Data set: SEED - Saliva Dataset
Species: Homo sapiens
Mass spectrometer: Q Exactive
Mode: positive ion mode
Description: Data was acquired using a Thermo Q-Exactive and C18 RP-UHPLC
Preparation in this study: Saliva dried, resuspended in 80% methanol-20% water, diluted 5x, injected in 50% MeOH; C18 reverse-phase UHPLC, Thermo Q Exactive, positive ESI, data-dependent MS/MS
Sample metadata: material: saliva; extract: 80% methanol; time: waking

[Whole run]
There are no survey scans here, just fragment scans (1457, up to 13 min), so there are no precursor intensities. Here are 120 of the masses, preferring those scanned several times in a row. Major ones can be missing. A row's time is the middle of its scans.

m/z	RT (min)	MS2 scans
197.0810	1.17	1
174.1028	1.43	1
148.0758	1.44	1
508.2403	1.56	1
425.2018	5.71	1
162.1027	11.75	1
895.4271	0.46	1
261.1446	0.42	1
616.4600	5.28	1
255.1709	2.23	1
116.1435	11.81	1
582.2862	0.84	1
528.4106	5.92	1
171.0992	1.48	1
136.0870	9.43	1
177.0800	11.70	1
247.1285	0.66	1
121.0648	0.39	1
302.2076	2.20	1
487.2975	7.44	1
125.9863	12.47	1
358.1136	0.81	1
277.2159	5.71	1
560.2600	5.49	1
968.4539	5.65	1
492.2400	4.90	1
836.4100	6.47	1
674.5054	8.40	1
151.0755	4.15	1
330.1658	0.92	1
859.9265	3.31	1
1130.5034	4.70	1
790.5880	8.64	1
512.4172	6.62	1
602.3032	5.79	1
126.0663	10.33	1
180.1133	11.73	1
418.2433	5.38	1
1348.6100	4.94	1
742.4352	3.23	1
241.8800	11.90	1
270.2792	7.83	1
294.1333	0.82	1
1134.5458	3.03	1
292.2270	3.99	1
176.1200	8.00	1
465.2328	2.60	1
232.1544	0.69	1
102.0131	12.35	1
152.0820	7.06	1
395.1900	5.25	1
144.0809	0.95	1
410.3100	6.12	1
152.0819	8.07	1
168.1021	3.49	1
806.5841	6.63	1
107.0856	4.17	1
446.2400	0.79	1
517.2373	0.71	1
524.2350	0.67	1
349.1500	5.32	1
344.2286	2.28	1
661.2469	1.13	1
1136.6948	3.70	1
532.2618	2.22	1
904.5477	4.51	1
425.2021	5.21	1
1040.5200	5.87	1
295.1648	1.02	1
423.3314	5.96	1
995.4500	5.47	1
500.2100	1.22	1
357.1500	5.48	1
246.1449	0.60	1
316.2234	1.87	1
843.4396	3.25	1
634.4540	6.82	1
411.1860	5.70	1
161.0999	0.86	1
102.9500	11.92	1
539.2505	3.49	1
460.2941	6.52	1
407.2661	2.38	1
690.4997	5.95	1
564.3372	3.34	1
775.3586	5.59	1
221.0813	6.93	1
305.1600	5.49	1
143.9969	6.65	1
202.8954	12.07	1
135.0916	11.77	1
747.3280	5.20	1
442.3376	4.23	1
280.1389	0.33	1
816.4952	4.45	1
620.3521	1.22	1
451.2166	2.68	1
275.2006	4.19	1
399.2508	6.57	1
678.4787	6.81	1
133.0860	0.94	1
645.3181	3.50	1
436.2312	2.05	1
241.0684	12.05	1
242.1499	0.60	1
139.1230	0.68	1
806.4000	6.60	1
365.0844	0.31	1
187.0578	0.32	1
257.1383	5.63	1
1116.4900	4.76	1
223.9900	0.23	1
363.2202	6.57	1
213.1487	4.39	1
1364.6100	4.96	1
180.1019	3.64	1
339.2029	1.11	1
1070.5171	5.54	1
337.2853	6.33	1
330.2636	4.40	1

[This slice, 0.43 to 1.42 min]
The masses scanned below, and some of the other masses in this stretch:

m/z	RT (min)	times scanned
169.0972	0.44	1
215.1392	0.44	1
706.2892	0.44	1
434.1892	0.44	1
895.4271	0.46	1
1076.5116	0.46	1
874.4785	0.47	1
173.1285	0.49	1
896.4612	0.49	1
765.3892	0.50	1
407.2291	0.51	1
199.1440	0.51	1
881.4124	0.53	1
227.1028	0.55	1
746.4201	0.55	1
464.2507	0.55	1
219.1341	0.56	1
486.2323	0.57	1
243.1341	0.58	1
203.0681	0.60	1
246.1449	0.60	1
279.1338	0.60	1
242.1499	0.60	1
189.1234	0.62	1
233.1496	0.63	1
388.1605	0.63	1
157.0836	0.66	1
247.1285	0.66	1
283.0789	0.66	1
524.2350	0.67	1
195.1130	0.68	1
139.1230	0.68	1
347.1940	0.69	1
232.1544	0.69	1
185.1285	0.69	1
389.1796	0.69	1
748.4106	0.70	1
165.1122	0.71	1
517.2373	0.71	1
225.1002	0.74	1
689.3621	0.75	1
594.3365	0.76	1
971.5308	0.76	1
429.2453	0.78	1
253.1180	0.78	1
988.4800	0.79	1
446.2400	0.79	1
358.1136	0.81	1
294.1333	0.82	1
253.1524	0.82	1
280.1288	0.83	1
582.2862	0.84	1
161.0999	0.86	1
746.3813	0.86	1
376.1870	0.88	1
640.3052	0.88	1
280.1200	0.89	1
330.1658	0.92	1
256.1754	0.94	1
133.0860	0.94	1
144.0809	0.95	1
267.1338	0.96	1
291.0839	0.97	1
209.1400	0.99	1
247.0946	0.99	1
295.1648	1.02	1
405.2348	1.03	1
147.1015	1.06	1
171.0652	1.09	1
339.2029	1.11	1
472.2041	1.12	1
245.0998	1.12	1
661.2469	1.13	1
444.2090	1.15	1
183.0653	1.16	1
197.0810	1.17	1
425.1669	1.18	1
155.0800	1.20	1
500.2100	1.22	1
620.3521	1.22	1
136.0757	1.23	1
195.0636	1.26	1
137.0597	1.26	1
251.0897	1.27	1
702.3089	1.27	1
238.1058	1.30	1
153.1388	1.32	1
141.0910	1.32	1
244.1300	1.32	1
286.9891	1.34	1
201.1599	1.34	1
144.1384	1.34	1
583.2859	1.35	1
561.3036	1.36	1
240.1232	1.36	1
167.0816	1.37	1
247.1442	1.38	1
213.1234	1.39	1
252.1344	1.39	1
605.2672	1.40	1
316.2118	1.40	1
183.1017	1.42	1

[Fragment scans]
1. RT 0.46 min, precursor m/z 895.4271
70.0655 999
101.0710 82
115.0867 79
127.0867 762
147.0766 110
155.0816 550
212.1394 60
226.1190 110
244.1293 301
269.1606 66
Best ion formula, uncertain: C37H59N12O14+.

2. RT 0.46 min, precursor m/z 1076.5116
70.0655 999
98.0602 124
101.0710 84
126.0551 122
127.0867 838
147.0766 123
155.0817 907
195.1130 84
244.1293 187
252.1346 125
By mass alone: 155.0817 C7H11N2O2+, 147.0766 C5H11N2O3+, 127.0867 C6H11N2O+, 98.0602 C5H8NO+, 70.0655 C4H8N+.

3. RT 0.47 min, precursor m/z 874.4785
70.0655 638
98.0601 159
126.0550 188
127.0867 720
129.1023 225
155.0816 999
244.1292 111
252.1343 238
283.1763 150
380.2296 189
Likely formula C40H63N11O11 ([M+H]+, ion C40H64N11O11+).
Ranked candidates for C40H63N11O11 [M+H]+:
- NCCCCC(NC(=O)CNC(=O)C1CCCN1C(=O)C1CCCN1C(=O)C1CCCN1C(=O)C1CCCN1C(=O)CN)C(=O)N1CCCC1C(=O)NC(CCC(N)=O)C(=O)O (in silico) 0.14
- something else 0.86

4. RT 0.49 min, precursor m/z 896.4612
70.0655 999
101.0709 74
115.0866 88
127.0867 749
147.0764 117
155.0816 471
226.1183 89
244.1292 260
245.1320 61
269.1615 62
Elutes with scan 3, and together they fit one molecule, C40H63N11O11, as [M+H]+ there and [M+Na]+ here. So this ion is probably C40H63N11NaO11+.

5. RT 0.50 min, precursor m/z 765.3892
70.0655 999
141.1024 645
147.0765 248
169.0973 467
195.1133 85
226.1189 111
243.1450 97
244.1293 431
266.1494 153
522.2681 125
Likely formula C33H52N10O11 ([M+H]+, ion C33H53N10O11+).
Ranked candidates for C33H52N10O11 [M+H]+:
- CC(N)C(=O)N1CCCC1C(=O)N1CCCC1C(=O)NC(C)C(=O)NCC(=O)NC(CCC(N)=O)C(=O)N1CCCC1C(=O)NC(CCC(N)=O)C(=O)O (in silico) 0.11
- something else 0.89

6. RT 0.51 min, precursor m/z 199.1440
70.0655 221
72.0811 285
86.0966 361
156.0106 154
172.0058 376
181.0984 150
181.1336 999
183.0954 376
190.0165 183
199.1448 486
Likely formula C10H18N2O2 ([M+H]+, ion C10H19N2O2+).

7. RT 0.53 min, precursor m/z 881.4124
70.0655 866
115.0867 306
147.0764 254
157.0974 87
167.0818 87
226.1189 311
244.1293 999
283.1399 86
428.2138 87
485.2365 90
Likely formula C36H56N12O14 ([M+H]+, ion C36H57N12O14+).

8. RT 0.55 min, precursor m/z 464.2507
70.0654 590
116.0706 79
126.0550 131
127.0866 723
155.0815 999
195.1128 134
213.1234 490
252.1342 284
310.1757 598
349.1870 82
[M+H]+ of C22H33N5O6; probably NCC(=O)N1CCCC1C(=O)N1CCCC1C(=O)N1CCCC1C(=O)N1CCCC1C(=O)O or a near isomer. Likely class: Polypeptides.

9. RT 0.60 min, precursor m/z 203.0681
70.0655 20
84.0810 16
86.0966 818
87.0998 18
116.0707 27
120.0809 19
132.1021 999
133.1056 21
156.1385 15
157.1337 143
By mass alone: 86.0966 C5H12N+.

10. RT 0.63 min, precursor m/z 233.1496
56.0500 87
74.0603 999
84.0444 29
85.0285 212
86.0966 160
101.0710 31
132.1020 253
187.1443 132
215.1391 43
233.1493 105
Likely formula C10H20N2O4 ([M+H]+, ion C10H21N2O4+).

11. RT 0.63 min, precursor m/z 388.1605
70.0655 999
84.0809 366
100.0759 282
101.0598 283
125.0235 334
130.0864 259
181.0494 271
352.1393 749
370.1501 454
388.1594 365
Likely formula C17H25NO9 ([M+H]+, ion C17H26NO9+).

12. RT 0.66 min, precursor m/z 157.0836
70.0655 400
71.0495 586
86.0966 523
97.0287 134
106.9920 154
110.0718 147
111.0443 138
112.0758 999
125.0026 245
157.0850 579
By mass alone: 112.0758 C6H10NO+, 111.0443 C6H7O2+, 97.0287 C5H5O2+.

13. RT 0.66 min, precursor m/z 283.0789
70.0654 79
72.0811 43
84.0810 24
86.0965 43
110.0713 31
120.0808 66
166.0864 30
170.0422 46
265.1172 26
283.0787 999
By mass alone: 120.0808 C8H10N+, 110.0713 C5H8N3+, 72.0811 C4H10N+, 70.0654 C4H8N+.

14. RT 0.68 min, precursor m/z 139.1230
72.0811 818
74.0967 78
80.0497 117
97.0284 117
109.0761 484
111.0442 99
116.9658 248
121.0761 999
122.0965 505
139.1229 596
The ion is C8H15N2+.

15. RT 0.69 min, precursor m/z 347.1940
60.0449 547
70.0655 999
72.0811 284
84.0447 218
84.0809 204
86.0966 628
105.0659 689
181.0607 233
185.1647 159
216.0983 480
[M+H]+ of C14H26N4O6; a weak lead is Ser-Gln-Ile, CCC(C)C(NC(=O)C(CCC(N)=O)NC(=O)C(N)CO)C(=O)O or something close to it. Likely class: Carboxylic acids and derivatives.
Ranked candidates for C14H26N4O6 [M+H]+:
- Ser-Gln-Ile, CCC(C)C(NC(=O)C(CCC(N)=O)NC(=O)C(N)CO)C(=O)O 0.13
- Ser-Gln-Leu, CC(C)CC(NC(=O)C(CCC(N)=O)NC(=O)C(N)CO)C(=O)O 0.10
- something else 0.77

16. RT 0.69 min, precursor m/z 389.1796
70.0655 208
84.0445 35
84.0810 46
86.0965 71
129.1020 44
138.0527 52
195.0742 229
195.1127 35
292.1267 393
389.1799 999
[M+Na]+ of C17H26N4O5; a weak lead is NCC(=O)N1CCCC1C(=O)N1CCCC1C(=O)N1CCCC1C(=O)O or something close to it. Likely class: Polypeptides.

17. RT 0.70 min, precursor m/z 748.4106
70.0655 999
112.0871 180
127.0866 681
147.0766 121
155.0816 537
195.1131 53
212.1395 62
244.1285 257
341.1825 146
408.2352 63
Likely formula C33H53N11O9 ([M+H]+, ion C33H54N11O9+).
Ranked candidates for C33H53N11O9 [M+H]+:
- NCC(=O)N1CCCC1C(=O)N1CCCC1C(=O)NC(CCCN=C(N)N)C(=O)N1CCCC1C(=O)N1CCCC1C(=O)NC(CCC(N)=O)C(=O)O (in silico) 0.17
- something else 0.83

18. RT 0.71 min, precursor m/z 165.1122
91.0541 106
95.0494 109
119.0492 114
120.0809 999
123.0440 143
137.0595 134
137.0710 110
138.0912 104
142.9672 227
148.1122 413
By mass alone: 120.0809 C8H10N+.

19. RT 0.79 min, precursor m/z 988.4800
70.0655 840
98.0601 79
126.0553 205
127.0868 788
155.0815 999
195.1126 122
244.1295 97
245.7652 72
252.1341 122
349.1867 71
By mass alone: 155.0815 C7H11N2O2+, 127.0868 C6H11N2O+, 126.0553 C6H8NO2+, 98.0601 C5H8NO+, 70.0655 C4H8N+.

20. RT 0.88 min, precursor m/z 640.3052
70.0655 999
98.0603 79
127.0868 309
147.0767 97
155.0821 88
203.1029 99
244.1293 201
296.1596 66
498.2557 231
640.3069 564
Likely formula C29H43N7O8 ([M+Na]+, ion C29H43N7NaO8+). Another ion of the same compound would help confirm this.

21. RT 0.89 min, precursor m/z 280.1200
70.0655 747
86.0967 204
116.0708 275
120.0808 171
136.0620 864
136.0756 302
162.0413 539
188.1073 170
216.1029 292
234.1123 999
By mass alone: 162.0413 C6H4N5O+, 136.0756 C8H10NO+, 136.0620 C5H6N5+, 116.0708 C5H10NO2+, 70.0655 C4H8N+.

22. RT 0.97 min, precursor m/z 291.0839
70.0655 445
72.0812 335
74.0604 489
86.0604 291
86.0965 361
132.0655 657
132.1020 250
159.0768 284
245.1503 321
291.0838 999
By mass alone: 132.0655 C5H10NO3+, 86.0965 C5H12N+, 74.0604 C3H8NO+, 72.0812 C4H10N+, 70.0655 C4H8N+.

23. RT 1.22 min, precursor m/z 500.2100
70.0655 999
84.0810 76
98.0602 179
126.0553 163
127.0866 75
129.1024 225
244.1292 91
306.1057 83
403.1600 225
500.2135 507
By mass alone: 129.1024 C6H13N2O+, 126.0553 C6H8NO2+, 98.0602 C5H8NO+, 84.0810 C5H10N+, 70.0655 C4H8N+.

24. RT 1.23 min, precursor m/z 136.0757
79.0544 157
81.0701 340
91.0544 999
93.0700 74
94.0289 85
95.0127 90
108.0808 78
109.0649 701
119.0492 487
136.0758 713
The ion is C8H10NO+.

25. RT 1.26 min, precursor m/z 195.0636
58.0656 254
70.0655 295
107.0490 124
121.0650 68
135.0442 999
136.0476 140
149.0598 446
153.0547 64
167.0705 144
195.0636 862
By mass alone: 153.0547 C8H9O3+, 121.0650 C8H9O+, 107.0490 C7H7O+, 58.0656 C3H8N+.

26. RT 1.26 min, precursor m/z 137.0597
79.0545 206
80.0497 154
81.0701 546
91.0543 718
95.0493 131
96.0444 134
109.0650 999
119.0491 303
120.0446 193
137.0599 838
Likely formula C8H8O2 ([M+H]+, ion C8H9O2+).
Ranked candidates for C8H8O2 [M+H]+:
- 4-ethylcyclohexa-3,5-diene-1,2-dione, CCC1=CC(=O)C(=O)C=C1 0.05
- 3-ethylcyclohexa-3,5-diene-1,2-dione, CCC1=CC=CC(=O)C1=O 0.05
- 2,6-Dimethylbenzoquinone, CC1=CC(=O)C=C(C)C1=O 0.04
- something else 0.86

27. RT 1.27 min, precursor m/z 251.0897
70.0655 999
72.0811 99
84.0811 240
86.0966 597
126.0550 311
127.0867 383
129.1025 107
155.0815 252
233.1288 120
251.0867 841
Ranked ion formulas (unconfirmed): C7H16N4O4P+, score 0.24. By mass alone: 155.0815 C7H11N2O2+, 127.0867 C6H11N2O+, 126.0550 C6H8NO2+, 86.0966 C5H12N+, 70.0655 C4H8N+.

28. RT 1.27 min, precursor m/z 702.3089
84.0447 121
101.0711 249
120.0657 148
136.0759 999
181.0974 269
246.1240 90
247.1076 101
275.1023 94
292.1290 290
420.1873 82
Likely formula C32H43N7O11 ([M+H]+, ion C32H44N7O11+). Likely class: Polypeptides.
Ranked candidates for C32H43N7O11 [M+H]+:
- CC(O)C(NC(=O)C(Cc1ccc(O)cc1)NC(=O)C(CCC(N)=O)NC(=O)C(CCC(N)=O)NC(=O)C(N)Cc1ccc(O)cc1)C(=O)O (in silico) 0.22
- something else 0.78

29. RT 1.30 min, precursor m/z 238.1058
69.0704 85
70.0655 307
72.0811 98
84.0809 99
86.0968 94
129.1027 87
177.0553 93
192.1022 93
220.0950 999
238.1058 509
Ranked ion formulas (unconfirmed): C10H17NNaO4+, score 0.09. Mass differences fit H2O to 220.0950. By mass alone: 129.1027 C6H13N2O+, 86.0968 C5H12N+, 84.0809 C5H10N+, 72.0811 C4H10N+, 70.0655 C4H8N+.

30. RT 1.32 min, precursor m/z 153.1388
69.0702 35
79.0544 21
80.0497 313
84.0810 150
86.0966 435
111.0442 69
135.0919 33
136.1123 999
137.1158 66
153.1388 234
The ion is C9H17N2+.

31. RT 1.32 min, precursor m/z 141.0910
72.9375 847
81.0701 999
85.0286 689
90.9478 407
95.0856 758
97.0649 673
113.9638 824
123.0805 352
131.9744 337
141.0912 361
The ion is C8H13O2+.

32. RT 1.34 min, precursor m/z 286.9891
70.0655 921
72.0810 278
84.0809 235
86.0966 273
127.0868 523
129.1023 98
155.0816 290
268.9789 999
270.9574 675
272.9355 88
Mass differences fit H2O to 268.9789. By mass alone: 86.0966 C5H12N+, 84.0809 C5H10N+, 72.0810 C4H10N+, 70.0655 C4H8N+.

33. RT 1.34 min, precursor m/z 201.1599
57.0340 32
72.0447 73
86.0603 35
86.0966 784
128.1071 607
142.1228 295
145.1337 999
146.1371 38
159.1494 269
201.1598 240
[M+H]+ of C10H20N2O2; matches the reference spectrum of CCC(=O)NCCCCCNC(C)=O. No standard was run, so an isomer is possible.

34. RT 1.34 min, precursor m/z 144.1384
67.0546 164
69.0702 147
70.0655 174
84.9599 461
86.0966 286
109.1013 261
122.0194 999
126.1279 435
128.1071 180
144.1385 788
Likely formula C8H17NO ([M+H]+, ion C8H18NO+).

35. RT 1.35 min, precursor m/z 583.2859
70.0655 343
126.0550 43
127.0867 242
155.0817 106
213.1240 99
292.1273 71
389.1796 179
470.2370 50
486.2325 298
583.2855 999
Likely formula C27H40N6O7 ([M+Na]+, ion C27H40N6NaO7+). Likely class: Polypeptides. Another ion of the same compound would help confirm this.

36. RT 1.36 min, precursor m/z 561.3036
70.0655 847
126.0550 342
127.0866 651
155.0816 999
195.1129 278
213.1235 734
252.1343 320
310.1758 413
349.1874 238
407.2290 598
Appears at about the same time as scan 35, and together they fit one molecule, C27H40N6O7, as [M+Na]+ there and [M+H]+ here. So this ion is probably C27H41N6O7+.

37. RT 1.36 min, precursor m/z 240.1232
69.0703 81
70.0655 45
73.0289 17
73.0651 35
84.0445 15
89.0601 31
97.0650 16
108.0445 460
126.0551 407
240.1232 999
The ion is C12H18NO4+.

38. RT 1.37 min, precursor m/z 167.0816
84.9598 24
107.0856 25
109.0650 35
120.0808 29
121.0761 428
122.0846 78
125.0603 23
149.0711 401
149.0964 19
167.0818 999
Likely formula C8H10N2O2 ([M+H]+, ion C8H11N2O2+).

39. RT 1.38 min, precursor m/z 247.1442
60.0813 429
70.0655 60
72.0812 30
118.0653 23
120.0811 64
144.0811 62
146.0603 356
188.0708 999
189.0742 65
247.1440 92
Putatively Hypaphorine (C14H18N2O2, [M+H]+): C[N+](C)(C)C(Cc1c[nH]c2ccccc12)C(=O)[O-]

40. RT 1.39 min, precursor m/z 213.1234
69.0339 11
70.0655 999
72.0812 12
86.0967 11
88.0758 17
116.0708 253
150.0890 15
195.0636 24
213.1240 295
The ion is C10H17N2O3+.

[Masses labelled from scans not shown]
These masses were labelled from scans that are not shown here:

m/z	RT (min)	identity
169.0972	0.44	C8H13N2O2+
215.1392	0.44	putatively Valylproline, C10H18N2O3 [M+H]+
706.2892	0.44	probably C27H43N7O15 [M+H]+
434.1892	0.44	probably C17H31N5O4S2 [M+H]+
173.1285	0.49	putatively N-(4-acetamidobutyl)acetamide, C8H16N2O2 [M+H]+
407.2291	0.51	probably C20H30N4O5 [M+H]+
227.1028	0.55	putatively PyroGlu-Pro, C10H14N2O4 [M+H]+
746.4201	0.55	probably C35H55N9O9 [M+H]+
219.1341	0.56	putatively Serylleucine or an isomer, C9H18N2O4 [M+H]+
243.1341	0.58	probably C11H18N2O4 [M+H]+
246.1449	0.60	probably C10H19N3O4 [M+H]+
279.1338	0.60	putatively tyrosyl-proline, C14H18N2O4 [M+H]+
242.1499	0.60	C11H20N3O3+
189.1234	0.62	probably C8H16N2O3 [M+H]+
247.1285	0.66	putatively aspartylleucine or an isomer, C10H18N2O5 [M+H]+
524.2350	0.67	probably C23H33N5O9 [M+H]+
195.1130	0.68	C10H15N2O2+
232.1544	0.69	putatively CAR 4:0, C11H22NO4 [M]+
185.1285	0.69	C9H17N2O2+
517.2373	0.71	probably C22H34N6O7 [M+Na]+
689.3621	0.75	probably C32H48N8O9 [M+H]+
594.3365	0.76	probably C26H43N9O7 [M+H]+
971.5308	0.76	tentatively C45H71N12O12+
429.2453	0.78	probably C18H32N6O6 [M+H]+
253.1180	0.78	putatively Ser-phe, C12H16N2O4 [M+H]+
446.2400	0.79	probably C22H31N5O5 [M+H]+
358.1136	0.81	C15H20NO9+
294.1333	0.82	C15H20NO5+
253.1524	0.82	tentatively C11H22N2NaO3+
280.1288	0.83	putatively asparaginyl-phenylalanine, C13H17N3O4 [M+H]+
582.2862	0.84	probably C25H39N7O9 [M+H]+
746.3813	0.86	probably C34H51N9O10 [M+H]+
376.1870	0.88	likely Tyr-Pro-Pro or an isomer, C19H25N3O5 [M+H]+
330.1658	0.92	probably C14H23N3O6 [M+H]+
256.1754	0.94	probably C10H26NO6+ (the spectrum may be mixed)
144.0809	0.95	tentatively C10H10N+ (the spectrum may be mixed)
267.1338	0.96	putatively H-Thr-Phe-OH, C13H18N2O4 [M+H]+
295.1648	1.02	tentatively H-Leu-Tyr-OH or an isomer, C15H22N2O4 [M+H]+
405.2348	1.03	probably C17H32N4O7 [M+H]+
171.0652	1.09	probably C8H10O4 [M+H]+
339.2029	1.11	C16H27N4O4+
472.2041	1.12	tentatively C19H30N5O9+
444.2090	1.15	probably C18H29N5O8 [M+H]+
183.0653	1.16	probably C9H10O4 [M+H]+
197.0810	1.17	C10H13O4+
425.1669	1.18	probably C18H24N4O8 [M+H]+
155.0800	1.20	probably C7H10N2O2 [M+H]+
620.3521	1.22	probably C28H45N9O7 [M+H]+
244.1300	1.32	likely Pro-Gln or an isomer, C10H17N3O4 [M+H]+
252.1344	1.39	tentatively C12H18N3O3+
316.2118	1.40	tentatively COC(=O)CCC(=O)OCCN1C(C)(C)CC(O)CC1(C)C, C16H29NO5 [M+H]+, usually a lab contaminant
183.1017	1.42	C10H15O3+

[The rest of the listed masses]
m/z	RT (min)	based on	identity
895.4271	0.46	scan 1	tentatively C37H59N12O14+
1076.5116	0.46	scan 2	not assigned
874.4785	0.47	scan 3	probably C40H63N11O11 [M+H]+
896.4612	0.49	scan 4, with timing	probably [M+Na]+ of the molecule that gives 874.4785 (C40H63N11O11)
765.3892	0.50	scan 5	probably C33H52N10O11 [M+H]+
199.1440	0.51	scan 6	probably C10H18N2O2 [M+H]+
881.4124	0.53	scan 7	probably C36H56N12O14 [M+H]+
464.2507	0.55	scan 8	likely NCC(=O)N1CCCC1C(=O)N1CCCC1C(=O)N1CCCC1C(=O)N1CCCC1C(=O)O or an isomer, C22H33N5O6 [M+H]+
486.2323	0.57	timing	probably [M+Na]+ of the molecule that gives 464.2507 (C22H33N5O6)
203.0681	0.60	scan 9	not assigned
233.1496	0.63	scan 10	probably C10H20N2O4 [M+H]+
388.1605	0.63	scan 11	probably C17H25NO9 [M+H]+
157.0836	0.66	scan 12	not assigned
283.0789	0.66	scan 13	not assigned
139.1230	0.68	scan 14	C8H15N2+
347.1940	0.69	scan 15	tentatively Ser-Gln-Ile or an isomer, C14H26N4O6 [M+H]+
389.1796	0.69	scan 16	tentatively NCC(=O)N1CCCC1C(=O)N1CCCC1C(=O)N1CCCC1C(=O)O or an isomer, C17H26N4O5 [M+Na]+
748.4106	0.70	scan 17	probably C33H53N11O9 [M+H]+
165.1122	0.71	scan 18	not assigned
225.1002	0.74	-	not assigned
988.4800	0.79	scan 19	not assigned
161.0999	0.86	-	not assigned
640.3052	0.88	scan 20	probably C29H43N7O8 [M+Na]+
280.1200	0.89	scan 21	not assigned
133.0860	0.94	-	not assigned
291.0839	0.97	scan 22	not assigned
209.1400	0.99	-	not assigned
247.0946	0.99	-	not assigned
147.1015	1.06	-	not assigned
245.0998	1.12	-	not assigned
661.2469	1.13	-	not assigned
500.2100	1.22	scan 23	not assigned
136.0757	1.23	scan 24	C8H10NO+
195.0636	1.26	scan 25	not assigned
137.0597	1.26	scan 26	probably C8H8O2 [M+H]+
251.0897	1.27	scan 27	not assigned
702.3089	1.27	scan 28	probably C32H43N7O11 [M+H]+
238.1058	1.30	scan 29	not assigned
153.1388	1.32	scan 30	C9H17N2+
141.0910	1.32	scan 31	C8H13O2+
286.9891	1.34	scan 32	not assigned
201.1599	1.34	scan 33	putatively CCC(=O)NCCCCCNC(C)=O, C10H20N2O2 [M+H]+
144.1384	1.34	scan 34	probably C8H17NO [M+H]+
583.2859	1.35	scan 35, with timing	probably [M+Na]+ of the molecule that gives 561.3036 (C27H40N6O7)
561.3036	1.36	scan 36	probably C27H40N6O7 [M+H]+
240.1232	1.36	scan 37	C12H18NO4+
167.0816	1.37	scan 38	probably C8H10N2O2 [M+H]+
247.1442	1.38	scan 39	putatively Hypaphorine, C14H18N2O2 [M+H]+
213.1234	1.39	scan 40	C10H17N2O3+
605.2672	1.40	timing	probably [M+2Na-H]+ of the molecule that gives 561.3036 (C27H40N6O7)

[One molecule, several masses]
- At 0.47 min, 2 masses probably come from one molecule, C40H63N11O11: 874.4785 [M+H]+ and 896.4612 [M+Na]+.
- At 0.55 min, 2 masses probably come from one molecule, likely NCC(=O)N1CCCC1C(=O)N1CCCC1C(=O)N1CCCC1C(=O)N1CCCC1C(=O)O or an isomer (C22H33N5O6): 464.2507 [M+H]+ and 486.2323 [M+Na]+.
- At 1.36 min, 3 masses probably come from one molecule, C27H40N6O7: 561.3036 [M+H]+, 583.2859 [M+Na]+ and 605.2672 [M+2Na-H]+.